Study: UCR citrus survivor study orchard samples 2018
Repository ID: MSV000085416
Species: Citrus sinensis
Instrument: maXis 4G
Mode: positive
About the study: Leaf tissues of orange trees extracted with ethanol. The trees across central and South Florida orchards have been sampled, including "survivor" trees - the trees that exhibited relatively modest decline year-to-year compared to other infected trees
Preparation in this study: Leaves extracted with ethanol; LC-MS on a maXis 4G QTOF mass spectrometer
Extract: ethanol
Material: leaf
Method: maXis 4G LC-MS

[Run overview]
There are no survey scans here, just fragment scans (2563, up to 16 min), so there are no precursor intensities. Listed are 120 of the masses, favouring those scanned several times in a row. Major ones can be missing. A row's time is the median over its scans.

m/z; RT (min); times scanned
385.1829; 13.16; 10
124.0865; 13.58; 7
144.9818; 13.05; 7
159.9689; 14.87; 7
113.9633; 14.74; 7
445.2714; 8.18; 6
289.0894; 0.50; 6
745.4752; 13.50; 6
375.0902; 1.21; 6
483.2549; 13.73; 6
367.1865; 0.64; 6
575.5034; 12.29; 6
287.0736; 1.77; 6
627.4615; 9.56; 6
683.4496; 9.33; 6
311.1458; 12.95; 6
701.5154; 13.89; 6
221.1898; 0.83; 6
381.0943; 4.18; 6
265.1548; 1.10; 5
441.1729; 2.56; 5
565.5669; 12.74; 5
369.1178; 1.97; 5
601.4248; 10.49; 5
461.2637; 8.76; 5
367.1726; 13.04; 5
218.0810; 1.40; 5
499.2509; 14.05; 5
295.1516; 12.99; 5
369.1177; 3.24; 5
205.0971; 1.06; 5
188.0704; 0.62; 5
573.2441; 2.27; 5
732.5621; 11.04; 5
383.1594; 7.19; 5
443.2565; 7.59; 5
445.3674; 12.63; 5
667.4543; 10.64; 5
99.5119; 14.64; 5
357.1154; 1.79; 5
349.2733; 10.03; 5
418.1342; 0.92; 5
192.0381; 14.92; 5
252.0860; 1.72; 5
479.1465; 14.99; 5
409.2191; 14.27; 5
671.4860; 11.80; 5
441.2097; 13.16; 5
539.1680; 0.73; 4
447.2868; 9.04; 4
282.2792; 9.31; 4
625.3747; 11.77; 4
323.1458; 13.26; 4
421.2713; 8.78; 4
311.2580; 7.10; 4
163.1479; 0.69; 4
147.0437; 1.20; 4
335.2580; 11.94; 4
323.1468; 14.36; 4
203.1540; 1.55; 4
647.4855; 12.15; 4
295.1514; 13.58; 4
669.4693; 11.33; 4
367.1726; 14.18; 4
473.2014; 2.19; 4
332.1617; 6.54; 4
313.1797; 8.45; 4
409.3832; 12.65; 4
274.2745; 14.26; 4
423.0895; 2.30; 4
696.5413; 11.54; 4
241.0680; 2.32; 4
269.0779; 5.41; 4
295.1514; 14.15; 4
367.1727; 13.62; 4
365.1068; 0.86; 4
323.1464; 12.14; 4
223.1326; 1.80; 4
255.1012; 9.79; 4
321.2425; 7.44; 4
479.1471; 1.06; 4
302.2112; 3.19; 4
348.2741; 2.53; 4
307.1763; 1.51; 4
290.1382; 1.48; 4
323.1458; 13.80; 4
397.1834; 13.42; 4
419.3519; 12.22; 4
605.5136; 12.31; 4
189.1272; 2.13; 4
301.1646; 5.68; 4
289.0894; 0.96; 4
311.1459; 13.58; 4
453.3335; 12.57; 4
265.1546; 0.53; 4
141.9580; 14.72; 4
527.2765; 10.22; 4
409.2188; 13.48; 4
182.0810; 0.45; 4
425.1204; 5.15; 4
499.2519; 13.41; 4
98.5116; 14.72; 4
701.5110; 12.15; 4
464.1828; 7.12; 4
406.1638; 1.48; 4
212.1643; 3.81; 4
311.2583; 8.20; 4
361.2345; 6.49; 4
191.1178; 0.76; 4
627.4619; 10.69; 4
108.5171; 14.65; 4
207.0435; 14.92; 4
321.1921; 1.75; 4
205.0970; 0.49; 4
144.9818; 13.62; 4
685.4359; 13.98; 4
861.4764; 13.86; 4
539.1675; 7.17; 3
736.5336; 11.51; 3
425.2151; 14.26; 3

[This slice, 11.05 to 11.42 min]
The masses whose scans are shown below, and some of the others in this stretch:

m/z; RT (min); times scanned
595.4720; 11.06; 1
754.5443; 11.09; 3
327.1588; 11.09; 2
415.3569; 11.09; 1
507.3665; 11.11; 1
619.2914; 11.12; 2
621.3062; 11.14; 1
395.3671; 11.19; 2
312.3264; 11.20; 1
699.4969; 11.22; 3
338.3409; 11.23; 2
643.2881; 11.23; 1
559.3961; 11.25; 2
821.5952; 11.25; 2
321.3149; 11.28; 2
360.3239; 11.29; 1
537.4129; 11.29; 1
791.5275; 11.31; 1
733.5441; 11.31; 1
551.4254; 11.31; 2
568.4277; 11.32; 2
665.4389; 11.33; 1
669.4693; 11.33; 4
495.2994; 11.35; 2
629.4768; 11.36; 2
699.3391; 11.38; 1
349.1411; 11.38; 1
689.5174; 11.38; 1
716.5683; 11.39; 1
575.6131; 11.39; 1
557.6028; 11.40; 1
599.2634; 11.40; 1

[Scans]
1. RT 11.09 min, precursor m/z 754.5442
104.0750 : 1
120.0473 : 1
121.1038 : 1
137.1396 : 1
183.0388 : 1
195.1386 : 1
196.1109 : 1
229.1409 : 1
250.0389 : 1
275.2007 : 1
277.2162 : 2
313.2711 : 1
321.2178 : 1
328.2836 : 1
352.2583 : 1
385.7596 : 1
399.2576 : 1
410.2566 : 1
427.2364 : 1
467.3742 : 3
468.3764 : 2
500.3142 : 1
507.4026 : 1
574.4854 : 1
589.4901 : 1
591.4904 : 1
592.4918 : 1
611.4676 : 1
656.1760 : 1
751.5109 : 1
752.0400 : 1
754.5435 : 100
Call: Best ion formula, uncertain: C40H77NNaO10+. This scan alone may not settle the call.

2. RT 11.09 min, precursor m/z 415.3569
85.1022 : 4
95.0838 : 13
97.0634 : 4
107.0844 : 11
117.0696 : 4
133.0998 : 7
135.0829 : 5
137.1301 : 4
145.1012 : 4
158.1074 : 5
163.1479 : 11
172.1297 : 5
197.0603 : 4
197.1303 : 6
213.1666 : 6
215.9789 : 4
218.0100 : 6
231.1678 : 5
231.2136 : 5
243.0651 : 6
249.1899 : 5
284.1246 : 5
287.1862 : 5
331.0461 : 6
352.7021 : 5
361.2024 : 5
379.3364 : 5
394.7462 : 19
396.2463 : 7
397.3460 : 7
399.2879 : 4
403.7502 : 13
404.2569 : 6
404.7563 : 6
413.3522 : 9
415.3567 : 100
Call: Assigned product ions: 163.1479 C12H19+, 133.0998 C10H13+, 107.0844 C8H11+. Best ion formula, uncertain: C28H47O2+.

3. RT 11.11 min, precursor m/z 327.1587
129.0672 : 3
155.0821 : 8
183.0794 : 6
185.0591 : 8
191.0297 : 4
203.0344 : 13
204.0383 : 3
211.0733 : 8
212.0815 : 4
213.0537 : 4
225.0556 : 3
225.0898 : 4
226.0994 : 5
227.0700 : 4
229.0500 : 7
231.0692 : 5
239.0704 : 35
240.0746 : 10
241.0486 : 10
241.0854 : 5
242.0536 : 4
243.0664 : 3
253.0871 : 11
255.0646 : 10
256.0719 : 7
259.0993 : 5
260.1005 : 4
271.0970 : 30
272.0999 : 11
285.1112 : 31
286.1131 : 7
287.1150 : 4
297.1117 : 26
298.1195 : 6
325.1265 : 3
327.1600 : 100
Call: Mass differences fit C3H6 to 285.1112.

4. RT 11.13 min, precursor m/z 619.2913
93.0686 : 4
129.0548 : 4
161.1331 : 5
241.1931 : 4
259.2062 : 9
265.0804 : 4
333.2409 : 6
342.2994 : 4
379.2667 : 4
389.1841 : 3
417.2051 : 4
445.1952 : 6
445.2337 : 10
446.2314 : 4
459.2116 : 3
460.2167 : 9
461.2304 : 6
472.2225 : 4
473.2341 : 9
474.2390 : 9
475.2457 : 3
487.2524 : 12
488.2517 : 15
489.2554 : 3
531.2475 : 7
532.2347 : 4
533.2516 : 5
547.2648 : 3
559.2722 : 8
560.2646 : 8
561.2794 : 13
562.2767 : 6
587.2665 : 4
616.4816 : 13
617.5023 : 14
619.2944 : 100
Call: Mass differences fit C6H10O4 to 473.2341. By mass alone: 129.0548 C6H9O3+.

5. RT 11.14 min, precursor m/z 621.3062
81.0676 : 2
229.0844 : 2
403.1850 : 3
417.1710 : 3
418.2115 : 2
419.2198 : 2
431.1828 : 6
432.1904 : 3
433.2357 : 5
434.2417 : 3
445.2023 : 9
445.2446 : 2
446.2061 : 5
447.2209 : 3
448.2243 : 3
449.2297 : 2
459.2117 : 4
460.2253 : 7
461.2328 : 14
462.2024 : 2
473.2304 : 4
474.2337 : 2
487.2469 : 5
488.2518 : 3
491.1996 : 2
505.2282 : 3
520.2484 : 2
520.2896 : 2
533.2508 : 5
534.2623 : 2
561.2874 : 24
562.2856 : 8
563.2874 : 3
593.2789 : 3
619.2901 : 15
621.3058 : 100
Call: Fragment formulas: 533.2508 C33H33N4O3+, 460.2253 C32H30NO2+, 446.2061 C26H28N3O4+, 432.1904 C25H26N3O4+. Best ion formula, uncertain: C37H41N4O5+. Confidence 0.51.

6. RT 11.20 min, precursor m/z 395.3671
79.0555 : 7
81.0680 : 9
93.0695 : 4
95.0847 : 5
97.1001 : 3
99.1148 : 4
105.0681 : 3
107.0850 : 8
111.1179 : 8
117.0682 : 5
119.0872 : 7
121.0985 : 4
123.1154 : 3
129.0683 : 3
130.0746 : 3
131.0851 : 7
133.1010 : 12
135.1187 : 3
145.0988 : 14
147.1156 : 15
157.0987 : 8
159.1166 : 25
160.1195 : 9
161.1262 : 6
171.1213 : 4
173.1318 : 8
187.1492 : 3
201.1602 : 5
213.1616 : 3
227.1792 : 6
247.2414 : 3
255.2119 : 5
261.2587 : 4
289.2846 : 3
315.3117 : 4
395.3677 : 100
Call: Composition C29H47+; not identified further. This scan alone may not settle the call.

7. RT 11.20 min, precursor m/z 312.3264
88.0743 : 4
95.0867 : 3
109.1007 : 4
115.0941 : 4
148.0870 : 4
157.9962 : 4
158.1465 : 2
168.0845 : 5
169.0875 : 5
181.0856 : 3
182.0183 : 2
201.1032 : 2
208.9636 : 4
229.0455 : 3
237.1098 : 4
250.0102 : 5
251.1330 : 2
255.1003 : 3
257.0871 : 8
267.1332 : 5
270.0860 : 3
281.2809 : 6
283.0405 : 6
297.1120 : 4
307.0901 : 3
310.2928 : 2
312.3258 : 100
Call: Best ion formula, uncertain: C20H42NO+. This scan alone may not settle the call.

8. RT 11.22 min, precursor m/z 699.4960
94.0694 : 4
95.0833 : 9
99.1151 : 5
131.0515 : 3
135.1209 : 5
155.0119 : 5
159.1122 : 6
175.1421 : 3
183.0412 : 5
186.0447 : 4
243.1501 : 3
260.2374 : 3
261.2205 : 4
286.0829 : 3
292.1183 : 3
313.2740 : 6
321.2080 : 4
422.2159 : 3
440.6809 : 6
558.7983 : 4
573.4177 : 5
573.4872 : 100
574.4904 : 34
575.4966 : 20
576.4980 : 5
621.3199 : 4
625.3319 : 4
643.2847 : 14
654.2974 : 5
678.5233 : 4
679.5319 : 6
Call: C39H72O8P+; most likely C39H71O8P as [M+H]+. No structure assigned. This scan alone may not settle the call. Confidence 0.83.
Possible structures for C39H71O8P [M+H]+ (probability):
- CCC=CCC=CCC=CCCCCCCCC(=O)OC(COC(=O)CCCCCCCCCCCCCCC)COP(=O)(O)OCC 17%
- CCCCC=CCC=CCCCCCCCC(=O)OC(COC(=O)CCCCCCCC=CCCCCCCC)COP(=O)(O)OCC 11%
- CCC=CCC=CCC=CCCCCCCCCCC(=O)OC(COC(=O)CCCCCCCCCCCCC)COP(=O)(O)OCC 4%
- CCCC=CCC=CCCCCCCCC(=O)OC(COC(=O)CCCCCCCC=CCCCCCCCC)COP(=O)(O)OCC 4%
- CCCCCC=CCC=CCCCCCCCC(=O)OC(COC(=O)CCCCCCCC=CCCCCCC)COP(=O)(O)OCC 4%
- not listed 60%

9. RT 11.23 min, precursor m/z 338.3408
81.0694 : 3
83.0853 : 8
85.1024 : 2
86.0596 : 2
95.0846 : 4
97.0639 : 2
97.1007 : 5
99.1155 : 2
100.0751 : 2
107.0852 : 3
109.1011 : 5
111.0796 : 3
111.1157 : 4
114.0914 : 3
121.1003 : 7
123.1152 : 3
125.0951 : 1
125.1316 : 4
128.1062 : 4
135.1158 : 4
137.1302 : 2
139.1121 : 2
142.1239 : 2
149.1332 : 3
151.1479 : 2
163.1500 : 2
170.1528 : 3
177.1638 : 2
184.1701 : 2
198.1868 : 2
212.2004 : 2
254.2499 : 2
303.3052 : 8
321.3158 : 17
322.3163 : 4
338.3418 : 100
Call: Fragments: 121.1003 C9H13+, 109.1011 C8H13+, 97.1007 C7H13+, 83.0853 C6H11+. Composition C22H44NO+; not identified further. Confidence 1.00. Class: Fatty Acyls.

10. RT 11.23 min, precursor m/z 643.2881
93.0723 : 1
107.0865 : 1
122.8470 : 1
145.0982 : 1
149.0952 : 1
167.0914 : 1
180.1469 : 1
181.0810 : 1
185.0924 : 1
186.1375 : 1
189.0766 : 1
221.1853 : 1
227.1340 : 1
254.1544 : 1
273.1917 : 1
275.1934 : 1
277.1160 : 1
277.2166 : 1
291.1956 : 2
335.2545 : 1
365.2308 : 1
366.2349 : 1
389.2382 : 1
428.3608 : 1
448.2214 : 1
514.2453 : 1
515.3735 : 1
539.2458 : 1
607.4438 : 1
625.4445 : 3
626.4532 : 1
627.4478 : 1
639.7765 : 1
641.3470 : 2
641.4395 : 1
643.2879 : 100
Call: Best ion formula, uncertain: C37H40N4NaO5+. Another ion of the same compound would help confirm this.

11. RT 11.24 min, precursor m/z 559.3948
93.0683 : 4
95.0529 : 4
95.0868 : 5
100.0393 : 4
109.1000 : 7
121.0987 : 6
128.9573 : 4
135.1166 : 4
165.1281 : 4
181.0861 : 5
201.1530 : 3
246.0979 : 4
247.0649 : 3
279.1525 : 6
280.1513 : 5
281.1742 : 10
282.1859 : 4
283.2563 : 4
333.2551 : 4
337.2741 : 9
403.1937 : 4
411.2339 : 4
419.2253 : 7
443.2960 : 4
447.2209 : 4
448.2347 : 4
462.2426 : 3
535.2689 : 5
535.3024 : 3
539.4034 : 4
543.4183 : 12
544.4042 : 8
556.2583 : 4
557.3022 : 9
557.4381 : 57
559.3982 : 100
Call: By mass alone: 135.1166 C10H15+, 109.1000 C8H13+, 100.0393 C4H6NO2+.

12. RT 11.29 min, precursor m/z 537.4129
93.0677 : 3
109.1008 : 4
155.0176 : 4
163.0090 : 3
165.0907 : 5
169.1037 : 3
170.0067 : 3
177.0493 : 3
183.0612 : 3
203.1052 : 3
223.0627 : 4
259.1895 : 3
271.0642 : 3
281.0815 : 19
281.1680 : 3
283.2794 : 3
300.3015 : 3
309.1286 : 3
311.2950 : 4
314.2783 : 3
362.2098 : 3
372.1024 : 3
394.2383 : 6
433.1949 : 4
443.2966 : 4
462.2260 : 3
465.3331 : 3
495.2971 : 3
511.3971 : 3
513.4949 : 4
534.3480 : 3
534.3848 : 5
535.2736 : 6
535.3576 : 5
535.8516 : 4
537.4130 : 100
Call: Composition C30H58NaO6+; not identified further. Another ion of the same compound would help confirm this.

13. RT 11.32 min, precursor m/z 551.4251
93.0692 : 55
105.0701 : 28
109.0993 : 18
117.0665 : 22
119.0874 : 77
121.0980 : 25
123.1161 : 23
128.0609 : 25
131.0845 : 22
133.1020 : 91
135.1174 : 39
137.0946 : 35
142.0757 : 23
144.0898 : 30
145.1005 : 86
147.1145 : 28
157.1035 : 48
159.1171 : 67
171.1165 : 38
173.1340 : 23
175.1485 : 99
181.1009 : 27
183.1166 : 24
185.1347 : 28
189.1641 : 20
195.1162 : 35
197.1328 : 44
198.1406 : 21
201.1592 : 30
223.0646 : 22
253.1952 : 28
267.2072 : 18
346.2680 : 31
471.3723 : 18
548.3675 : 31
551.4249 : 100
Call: Fragment formulas: 171.1165 C13H15+, 159.1171 C12H15+, 145.1005 C11H13+, 93.0692 C7H9+. Composition C40H55O+; not identified further.

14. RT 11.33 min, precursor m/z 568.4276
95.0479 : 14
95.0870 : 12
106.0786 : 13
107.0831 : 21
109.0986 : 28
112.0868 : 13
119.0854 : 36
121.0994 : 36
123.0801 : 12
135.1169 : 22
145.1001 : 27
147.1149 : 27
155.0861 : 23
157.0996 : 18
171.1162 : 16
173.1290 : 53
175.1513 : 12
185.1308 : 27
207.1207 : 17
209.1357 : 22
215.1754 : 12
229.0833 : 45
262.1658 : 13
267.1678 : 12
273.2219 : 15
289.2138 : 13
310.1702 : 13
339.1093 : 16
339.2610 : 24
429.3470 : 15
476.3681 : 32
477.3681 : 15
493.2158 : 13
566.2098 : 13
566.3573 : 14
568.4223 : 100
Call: By mass alone: 171.1162 C13H15+, 145.1001 C11H13+, 135.1169 C10H15+, 123.0801 C8H11O+, 119.0854 C9H11+.

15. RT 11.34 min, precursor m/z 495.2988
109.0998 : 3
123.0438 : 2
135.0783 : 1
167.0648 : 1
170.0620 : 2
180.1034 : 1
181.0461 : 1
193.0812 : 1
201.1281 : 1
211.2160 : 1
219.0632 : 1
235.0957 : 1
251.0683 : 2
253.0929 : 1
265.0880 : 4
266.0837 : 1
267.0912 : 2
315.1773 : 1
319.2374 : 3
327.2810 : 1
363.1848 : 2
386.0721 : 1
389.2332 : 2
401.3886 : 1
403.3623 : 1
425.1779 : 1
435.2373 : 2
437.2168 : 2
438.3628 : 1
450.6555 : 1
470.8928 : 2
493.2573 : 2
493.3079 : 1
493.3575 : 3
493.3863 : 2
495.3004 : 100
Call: Composition C29H45NaO3P+; not identified further. Another ion of the same compound would help confirm this.

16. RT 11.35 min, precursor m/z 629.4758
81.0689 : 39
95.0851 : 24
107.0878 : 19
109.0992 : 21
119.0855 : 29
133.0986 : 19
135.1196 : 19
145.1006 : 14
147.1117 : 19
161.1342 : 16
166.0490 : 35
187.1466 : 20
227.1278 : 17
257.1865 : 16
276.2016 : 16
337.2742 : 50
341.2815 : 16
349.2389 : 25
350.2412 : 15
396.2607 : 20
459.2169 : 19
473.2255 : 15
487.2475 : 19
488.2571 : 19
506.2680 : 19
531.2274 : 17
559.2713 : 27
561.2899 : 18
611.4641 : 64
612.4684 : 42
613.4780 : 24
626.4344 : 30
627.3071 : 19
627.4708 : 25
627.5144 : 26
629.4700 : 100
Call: Mass differences fit H2O to 611.4641. By mass alone: 147.1117 C6H15N2O2+, 145.1006 C11H13+, 119.0855 C9H11+, 95.0851 C7H11+, 81.0689 C6H9+.

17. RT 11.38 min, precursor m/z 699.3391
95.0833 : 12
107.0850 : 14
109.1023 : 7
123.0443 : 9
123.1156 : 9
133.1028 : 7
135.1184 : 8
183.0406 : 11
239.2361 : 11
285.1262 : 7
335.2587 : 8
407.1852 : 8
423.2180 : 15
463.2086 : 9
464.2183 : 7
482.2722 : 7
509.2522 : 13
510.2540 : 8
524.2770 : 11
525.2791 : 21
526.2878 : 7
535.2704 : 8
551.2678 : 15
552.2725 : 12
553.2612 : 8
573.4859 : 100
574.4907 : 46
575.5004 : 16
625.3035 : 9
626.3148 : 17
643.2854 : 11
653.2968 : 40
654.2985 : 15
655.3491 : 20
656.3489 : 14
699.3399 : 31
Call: Mass differences fit CO2 to 655.3491, C2H6O to 653.2968. By mass alone: 123.1156 C9H15+, 123.0443 C7H7O2+, 107.0850 C8H11+.

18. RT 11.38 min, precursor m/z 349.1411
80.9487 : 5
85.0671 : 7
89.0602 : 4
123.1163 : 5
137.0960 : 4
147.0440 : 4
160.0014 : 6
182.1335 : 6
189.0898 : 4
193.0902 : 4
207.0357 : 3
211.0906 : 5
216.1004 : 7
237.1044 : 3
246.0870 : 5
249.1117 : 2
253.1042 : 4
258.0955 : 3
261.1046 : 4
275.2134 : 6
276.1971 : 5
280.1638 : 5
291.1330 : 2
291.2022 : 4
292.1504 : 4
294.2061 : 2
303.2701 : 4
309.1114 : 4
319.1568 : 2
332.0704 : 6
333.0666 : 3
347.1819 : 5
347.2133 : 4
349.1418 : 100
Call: Composition C20H22NaO4+; not identified further. Another ion of the same compound would help confirm this.

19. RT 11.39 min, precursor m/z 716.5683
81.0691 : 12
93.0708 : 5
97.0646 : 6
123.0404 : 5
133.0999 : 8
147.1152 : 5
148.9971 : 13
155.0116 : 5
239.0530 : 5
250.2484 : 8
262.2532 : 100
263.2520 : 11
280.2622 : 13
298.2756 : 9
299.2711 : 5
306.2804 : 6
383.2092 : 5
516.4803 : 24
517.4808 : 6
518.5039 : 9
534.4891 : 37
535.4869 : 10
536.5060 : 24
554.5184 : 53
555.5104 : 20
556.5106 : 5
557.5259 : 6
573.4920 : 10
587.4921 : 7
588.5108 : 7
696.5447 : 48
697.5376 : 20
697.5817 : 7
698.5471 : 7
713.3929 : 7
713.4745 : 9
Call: Composition C40H78NO9+; not identified further. This scan alone may not settle the call.

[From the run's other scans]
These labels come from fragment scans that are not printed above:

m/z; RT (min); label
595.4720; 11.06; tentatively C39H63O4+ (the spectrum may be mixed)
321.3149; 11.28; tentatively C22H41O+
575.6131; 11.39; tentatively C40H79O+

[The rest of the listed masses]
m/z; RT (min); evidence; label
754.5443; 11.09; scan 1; tentatively C40H77NNaO10+
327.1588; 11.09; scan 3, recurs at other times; unknown (perhaps background, or a peak's tail)
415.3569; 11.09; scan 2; tentatively C28H47O2+
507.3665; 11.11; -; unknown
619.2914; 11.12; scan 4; unknown
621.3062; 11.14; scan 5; tentatively C37H41N4O5+
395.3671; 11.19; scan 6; probably C29H47+
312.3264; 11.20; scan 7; tentatively C20H42NO+
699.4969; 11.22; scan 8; probably C39H71O8P [M+H]+
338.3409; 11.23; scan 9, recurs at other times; C22H44NO+ (perhaps background, or a peak's tail)
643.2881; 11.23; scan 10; tentatively C37H40N4NaO5+
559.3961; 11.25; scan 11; unknown
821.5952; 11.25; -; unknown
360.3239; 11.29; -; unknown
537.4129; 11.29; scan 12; probably C30H58NaO6+
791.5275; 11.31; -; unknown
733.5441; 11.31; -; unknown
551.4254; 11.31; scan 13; probably C40H55O+
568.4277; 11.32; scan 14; unknown
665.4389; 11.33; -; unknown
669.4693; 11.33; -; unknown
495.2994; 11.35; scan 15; probably C29H45NaO3P+
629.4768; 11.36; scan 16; unknown
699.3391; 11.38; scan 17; unknown
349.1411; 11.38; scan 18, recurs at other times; probably C20H22NaO4+ (perhaps background, or a peak's tail)
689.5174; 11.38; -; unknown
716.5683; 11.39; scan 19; probably C40H78NO9+
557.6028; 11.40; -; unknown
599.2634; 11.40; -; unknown